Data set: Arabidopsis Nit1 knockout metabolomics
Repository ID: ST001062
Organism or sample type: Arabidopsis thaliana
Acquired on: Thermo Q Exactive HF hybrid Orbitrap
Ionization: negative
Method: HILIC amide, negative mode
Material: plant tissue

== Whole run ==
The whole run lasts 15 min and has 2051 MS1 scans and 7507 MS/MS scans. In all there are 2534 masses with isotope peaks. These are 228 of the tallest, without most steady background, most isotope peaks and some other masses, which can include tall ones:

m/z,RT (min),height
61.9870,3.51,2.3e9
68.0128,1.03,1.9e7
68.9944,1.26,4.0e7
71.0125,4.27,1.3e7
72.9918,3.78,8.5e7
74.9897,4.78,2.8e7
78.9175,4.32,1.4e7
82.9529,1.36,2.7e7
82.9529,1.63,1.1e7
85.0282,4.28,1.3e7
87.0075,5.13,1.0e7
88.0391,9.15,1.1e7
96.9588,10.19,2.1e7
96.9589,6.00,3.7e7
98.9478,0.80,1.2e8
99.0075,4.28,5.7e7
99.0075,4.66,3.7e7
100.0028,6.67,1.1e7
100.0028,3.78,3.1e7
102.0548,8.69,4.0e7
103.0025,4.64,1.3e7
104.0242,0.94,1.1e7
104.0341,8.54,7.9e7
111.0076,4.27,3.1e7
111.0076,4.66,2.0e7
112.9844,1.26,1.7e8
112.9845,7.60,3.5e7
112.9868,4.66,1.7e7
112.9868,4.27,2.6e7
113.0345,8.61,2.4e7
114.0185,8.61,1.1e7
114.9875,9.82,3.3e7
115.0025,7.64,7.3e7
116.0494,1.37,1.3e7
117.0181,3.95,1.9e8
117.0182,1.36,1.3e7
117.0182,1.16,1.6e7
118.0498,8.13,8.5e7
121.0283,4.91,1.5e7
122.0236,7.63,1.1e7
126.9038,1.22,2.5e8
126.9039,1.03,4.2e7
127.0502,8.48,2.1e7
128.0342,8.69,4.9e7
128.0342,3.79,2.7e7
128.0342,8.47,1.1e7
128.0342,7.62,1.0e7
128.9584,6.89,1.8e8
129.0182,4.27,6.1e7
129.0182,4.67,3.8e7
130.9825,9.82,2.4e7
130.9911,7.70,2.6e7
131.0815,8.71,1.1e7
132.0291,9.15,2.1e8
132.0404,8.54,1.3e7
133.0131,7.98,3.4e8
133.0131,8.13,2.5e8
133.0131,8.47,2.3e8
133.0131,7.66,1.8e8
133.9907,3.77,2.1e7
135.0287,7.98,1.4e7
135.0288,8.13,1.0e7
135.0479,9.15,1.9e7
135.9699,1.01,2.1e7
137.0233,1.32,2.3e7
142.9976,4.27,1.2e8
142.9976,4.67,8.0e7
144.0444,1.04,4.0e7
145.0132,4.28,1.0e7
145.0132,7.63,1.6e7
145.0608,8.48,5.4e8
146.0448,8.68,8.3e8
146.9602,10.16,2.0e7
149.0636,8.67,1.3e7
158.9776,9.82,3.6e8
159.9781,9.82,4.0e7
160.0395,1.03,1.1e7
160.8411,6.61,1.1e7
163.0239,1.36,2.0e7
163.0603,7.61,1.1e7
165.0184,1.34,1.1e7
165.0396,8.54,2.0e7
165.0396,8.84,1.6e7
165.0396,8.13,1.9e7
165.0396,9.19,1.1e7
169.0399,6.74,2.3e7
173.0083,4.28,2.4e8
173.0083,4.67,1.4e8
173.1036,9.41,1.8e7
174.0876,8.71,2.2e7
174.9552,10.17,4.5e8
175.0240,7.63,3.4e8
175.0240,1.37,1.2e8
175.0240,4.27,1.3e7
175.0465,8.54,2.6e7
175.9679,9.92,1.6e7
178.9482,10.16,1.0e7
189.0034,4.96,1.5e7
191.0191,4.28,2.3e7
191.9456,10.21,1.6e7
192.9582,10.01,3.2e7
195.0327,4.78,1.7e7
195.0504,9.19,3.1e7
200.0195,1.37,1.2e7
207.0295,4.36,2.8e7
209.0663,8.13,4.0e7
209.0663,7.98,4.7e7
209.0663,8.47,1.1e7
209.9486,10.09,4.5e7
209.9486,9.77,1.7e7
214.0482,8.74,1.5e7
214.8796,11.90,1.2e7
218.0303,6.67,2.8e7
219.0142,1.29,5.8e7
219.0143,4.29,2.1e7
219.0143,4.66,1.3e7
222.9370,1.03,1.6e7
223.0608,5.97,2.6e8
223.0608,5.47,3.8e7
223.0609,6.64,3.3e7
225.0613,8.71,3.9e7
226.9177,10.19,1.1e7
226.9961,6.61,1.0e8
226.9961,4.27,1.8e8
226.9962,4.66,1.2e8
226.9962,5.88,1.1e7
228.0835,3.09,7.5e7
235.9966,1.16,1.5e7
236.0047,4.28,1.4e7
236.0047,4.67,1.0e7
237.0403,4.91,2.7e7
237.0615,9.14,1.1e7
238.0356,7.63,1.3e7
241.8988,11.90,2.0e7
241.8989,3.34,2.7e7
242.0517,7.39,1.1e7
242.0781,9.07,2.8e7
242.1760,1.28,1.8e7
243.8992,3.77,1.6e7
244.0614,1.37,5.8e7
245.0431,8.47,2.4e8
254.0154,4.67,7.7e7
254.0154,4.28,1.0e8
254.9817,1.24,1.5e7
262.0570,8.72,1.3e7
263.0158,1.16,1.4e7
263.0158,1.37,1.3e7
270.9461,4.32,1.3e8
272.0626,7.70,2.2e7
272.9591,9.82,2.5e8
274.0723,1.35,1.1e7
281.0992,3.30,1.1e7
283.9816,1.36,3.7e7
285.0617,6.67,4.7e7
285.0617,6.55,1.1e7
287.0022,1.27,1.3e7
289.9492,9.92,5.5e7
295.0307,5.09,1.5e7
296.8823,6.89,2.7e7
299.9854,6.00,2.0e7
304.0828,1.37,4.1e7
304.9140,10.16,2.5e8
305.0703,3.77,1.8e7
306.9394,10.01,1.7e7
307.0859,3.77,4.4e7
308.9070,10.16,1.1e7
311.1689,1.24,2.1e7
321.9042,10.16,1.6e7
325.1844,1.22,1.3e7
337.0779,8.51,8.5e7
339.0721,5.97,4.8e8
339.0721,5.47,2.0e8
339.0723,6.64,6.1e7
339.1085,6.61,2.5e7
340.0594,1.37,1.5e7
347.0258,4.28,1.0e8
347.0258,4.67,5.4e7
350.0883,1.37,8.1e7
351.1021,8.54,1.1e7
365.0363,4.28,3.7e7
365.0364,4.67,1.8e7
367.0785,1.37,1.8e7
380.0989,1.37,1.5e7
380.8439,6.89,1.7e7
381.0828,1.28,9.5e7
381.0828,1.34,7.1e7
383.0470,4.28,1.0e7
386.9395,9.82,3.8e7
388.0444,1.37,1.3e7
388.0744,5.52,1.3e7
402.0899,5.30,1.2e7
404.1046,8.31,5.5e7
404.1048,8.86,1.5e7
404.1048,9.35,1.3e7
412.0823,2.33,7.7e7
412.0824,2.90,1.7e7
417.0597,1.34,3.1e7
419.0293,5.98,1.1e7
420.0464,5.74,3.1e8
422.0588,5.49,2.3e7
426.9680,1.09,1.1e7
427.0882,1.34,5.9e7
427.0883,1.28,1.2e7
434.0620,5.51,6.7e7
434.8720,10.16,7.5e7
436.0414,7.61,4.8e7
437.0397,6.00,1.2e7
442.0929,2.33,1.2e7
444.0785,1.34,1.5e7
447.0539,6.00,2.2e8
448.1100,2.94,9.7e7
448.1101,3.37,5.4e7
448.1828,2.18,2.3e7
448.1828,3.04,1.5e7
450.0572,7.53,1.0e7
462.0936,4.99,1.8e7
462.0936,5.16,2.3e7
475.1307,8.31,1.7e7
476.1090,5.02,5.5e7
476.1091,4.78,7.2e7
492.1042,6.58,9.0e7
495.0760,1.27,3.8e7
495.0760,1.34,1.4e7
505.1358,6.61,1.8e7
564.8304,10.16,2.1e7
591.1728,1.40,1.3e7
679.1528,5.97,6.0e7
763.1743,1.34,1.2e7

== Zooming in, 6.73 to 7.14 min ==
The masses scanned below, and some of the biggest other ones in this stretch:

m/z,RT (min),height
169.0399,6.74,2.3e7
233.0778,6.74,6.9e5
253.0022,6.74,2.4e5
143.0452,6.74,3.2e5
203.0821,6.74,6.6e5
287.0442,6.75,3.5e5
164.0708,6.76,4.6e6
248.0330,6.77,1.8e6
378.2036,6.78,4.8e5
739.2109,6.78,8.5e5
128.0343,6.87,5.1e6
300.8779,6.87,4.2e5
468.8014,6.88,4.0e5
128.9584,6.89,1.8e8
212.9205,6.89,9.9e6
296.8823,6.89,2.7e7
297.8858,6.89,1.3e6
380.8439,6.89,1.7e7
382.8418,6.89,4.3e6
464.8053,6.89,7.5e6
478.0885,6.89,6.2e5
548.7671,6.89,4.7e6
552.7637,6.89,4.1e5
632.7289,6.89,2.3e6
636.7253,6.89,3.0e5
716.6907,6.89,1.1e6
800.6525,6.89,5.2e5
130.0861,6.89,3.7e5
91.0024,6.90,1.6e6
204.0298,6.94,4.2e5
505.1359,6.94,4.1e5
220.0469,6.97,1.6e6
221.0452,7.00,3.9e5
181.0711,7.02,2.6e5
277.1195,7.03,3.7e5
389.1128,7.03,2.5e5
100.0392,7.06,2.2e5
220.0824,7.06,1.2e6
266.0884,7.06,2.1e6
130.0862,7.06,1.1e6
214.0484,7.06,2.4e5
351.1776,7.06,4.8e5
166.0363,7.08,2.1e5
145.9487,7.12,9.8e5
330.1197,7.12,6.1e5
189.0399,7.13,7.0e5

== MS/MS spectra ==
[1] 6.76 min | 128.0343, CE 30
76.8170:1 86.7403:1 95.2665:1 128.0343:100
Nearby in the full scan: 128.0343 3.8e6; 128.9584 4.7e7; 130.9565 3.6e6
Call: The ion is C5H6NO3-. A better scan would help confirm this.

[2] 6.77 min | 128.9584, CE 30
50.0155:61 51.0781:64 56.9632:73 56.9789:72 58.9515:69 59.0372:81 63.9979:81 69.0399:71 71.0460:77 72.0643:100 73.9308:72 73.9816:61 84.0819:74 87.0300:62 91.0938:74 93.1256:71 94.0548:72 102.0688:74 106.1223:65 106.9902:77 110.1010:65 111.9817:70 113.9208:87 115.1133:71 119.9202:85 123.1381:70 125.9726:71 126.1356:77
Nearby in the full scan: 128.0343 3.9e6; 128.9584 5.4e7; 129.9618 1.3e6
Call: Tentative composition C3HN2S2-. Much of the strong signal is not assigned to this ion.

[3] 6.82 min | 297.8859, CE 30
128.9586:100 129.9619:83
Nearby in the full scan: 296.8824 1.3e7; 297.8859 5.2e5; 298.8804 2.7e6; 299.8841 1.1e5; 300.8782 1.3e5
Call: Likely inorganic or metal-containing ion. Confidence 0.65.

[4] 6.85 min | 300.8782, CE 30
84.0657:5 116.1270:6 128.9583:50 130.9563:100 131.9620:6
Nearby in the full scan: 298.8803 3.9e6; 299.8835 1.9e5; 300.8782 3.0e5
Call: Likely inorganic or metal-containing ion. Confidence 0.65.

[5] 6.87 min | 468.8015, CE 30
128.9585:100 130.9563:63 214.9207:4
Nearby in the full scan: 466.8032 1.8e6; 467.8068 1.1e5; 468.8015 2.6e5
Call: Likely inorganic or metal-containing ion. A better scan would help confirm this. Confidence 0.78.

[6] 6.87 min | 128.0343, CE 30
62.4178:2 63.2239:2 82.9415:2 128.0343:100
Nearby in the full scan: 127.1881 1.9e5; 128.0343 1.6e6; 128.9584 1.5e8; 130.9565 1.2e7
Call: The ion is C5H6NO3-. A better scan would help confirm this.

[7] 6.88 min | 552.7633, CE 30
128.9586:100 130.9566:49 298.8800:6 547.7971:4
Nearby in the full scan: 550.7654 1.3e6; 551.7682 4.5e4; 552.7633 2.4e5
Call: Likely inorganic or metal-containing ion. Confidence 0.80.

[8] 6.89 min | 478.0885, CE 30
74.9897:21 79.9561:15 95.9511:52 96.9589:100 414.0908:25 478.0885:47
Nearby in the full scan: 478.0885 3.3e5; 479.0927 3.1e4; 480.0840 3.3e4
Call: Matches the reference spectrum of Glucoibarin. Formula C15H29NO10S3, ion [M-H]-, structure C[S+]([O-])CCCCCCCC(=NOS(=O)(=O)O)SC1OC(CO)C(O)C(O)C1O.
Assigned peaks:
478.0885 = C15H28NO10S3- (precursor)
96.9589 = HO4S- hydrogen sulfate
74.9897 = C2H3OS-

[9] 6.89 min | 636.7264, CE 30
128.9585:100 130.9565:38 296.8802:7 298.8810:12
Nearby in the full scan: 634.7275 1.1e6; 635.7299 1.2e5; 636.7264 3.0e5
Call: Likely inorganic or metal-containing ion. Confidence 0.80.

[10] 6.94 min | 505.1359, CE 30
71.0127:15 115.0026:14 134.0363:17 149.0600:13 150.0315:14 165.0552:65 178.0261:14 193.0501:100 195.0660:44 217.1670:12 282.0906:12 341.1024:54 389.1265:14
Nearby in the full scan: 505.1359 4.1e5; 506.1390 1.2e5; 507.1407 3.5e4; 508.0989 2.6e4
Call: [M-H]- of C24H26O12; best candidate, uncertain: Feruloylmalate(4-O-8)Coniferyl alcohol-2, COc1cc(C(O)C(CO)Oc2ccc(C=CC(=O)OC(CC(=O)O)C(=O)O)cc2OC)ccc1O. Confidence 0.64.
Ranked candidates for C24H26O12 [M-H]-:
Feruloylmalate(4-O-8)Coniferyl alcohol-2, COc1cc(C(O)C(CO)Oc2ccc(C=CC(=O)OC(CC(=O)O)C(=O)O)cc2OC)ccc1O 0.64
something else 0.36
Assigned peaks:
341.1024 = C19H17O6-
193.0501 = C10H9O4-
178.0261 = C9H6O4-•
165.0552 = C9H9O3-
150.0315 = C8H6O3-•
149.0600 = C9H9O2-
134.0363 = C8H6O2-•
115.0026 = C4H3O4-
71.0127 = C3H3O2-

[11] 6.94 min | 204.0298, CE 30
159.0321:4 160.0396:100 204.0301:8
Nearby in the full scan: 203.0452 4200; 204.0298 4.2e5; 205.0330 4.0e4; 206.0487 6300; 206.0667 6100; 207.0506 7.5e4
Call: Ion C10H6NO4-, likely [M-H]- of C10H7NO4; structure open. Confidence 0.99.
Assigned peaks:
204.0301 = C10H6NO4- (precursor)
160.0396 = C9H6NO2- (loss of CO2)

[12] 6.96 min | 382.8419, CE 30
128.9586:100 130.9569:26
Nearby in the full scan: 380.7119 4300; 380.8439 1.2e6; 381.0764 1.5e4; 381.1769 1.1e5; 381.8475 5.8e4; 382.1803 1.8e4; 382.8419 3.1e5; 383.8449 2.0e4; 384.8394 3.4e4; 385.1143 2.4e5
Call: Likely inorganic or metal-containing ion. Confidence 0.65.

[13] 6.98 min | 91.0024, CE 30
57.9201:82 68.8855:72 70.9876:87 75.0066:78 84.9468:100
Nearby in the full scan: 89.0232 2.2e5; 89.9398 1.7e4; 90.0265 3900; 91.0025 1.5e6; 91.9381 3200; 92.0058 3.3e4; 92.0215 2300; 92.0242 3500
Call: Likely inorganic or metal-containing ion. Confidence 0.65.

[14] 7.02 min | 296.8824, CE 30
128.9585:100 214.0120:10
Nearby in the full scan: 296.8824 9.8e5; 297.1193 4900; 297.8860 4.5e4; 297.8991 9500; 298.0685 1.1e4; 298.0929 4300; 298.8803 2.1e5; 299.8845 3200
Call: Likely inorganic or metal-containing ion. Confidence 0.65.

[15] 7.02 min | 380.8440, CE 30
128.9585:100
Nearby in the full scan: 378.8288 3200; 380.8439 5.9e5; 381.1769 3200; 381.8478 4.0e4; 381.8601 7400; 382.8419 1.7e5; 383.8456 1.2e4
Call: Likely inorganic or metal-containing ion. Confidence 0.65.

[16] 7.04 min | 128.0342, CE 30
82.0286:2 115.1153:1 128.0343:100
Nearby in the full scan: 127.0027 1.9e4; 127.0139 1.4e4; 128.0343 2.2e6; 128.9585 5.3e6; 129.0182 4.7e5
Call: Tentative composition C5H6NO3-. A better scan would help confirm this. Confidence 0.88.
Assigned peaks:
128.0343 = C5H6NO3- (precursor)
82.0286 = C4H4NO- (loss of CH2O2)

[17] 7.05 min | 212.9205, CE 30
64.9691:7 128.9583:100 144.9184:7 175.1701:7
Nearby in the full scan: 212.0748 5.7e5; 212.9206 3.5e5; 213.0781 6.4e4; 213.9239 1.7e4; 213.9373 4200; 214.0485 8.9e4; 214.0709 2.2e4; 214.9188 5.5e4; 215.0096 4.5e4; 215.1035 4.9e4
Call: Likely inorganic or metal-containing ion. Confidence 0.65.

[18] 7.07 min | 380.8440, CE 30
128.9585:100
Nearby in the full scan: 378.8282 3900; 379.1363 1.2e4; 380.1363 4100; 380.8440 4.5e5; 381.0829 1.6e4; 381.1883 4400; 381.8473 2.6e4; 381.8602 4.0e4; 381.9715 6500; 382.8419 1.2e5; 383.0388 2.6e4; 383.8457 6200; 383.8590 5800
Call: Likely inorganic or metal-containing ion. Confidence 0.65.

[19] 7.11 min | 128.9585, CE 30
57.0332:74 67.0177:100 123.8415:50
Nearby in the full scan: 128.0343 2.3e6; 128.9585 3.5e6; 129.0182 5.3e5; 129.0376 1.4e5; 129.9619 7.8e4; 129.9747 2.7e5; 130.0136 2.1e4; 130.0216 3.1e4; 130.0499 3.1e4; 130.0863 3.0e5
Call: Tentative composition C3HN2S2-.

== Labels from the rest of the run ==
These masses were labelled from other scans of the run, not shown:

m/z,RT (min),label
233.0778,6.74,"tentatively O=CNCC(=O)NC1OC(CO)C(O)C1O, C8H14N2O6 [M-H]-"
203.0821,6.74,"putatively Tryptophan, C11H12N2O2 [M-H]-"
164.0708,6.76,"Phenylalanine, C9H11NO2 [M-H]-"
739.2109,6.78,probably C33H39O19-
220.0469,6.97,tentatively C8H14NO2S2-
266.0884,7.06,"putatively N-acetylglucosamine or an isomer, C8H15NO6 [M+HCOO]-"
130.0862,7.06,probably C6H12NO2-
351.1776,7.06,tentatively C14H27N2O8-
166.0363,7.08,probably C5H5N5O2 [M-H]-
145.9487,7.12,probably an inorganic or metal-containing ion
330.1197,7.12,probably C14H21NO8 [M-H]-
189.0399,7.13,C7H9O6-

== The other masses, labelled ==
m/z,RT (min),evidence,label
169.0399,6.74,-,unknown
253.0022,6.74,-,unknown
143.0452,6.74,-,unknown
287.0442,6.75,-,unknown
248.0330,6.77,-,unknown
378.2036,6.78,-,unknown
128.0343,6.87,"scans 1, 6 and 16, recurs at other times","probably C5H6NO3- (perhaps background, or a peak's tail)"
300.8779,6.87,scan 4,probably an inorganic or metal-containing ion
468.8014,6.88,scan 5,probably an inorganic or metal-containing ion
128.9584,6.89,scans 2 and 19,tentatively C3HN2S2- (the spectrum may be mixed)
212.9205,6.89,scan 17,probably an inorganic or metal-containing ion
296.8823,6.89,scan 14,probably an inorganic or metal-containing ion
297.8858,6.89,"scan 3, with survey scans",probably an isotope peak of 296.8823
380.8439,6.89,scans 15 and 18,probably an inorganic or metal-containing ion
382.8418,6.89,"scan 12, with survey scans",probably an isotope peak of 380.8439
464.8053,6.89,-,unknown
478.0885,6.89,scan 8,"putatively Glucoibarin, C15H29NO10S3 [M-H]-"
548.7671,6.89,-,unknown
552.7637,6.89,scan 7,probably an inorganic or metal-containing ion
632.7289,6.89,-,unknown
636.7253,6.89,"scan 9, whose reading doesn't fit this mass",unknown
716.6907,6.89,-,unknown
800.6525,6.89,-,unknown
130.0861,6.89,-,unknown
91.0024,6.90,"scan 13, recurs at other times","probably an inorganic or metal-containing ion (perhaps background, or a peak's tail)"
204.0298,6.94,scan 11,probably C10H7NO4 [M-H]-
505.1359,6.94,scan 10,"tentatively Feruloylmalate(4-O-8)Coniferyl alcohol-2, C24H26O12 [M-H]-"
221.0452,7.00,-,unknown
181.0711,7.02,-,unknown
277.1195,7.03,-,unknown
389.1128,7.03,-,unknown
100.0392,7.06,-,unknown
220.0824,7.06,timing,probably [M-H]- of the molecule that gives 266.0884 (putatively N-acetylglucosamine or an isomer)
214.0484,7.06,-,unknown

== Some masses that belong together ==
- At 7.06 min, 2 masses probably come from one molecule, putatively N-acetylglucosamine or an isomer (C8H15NO6): 266.0884 [M+HCOO]- and 220.0824 [M-H]-.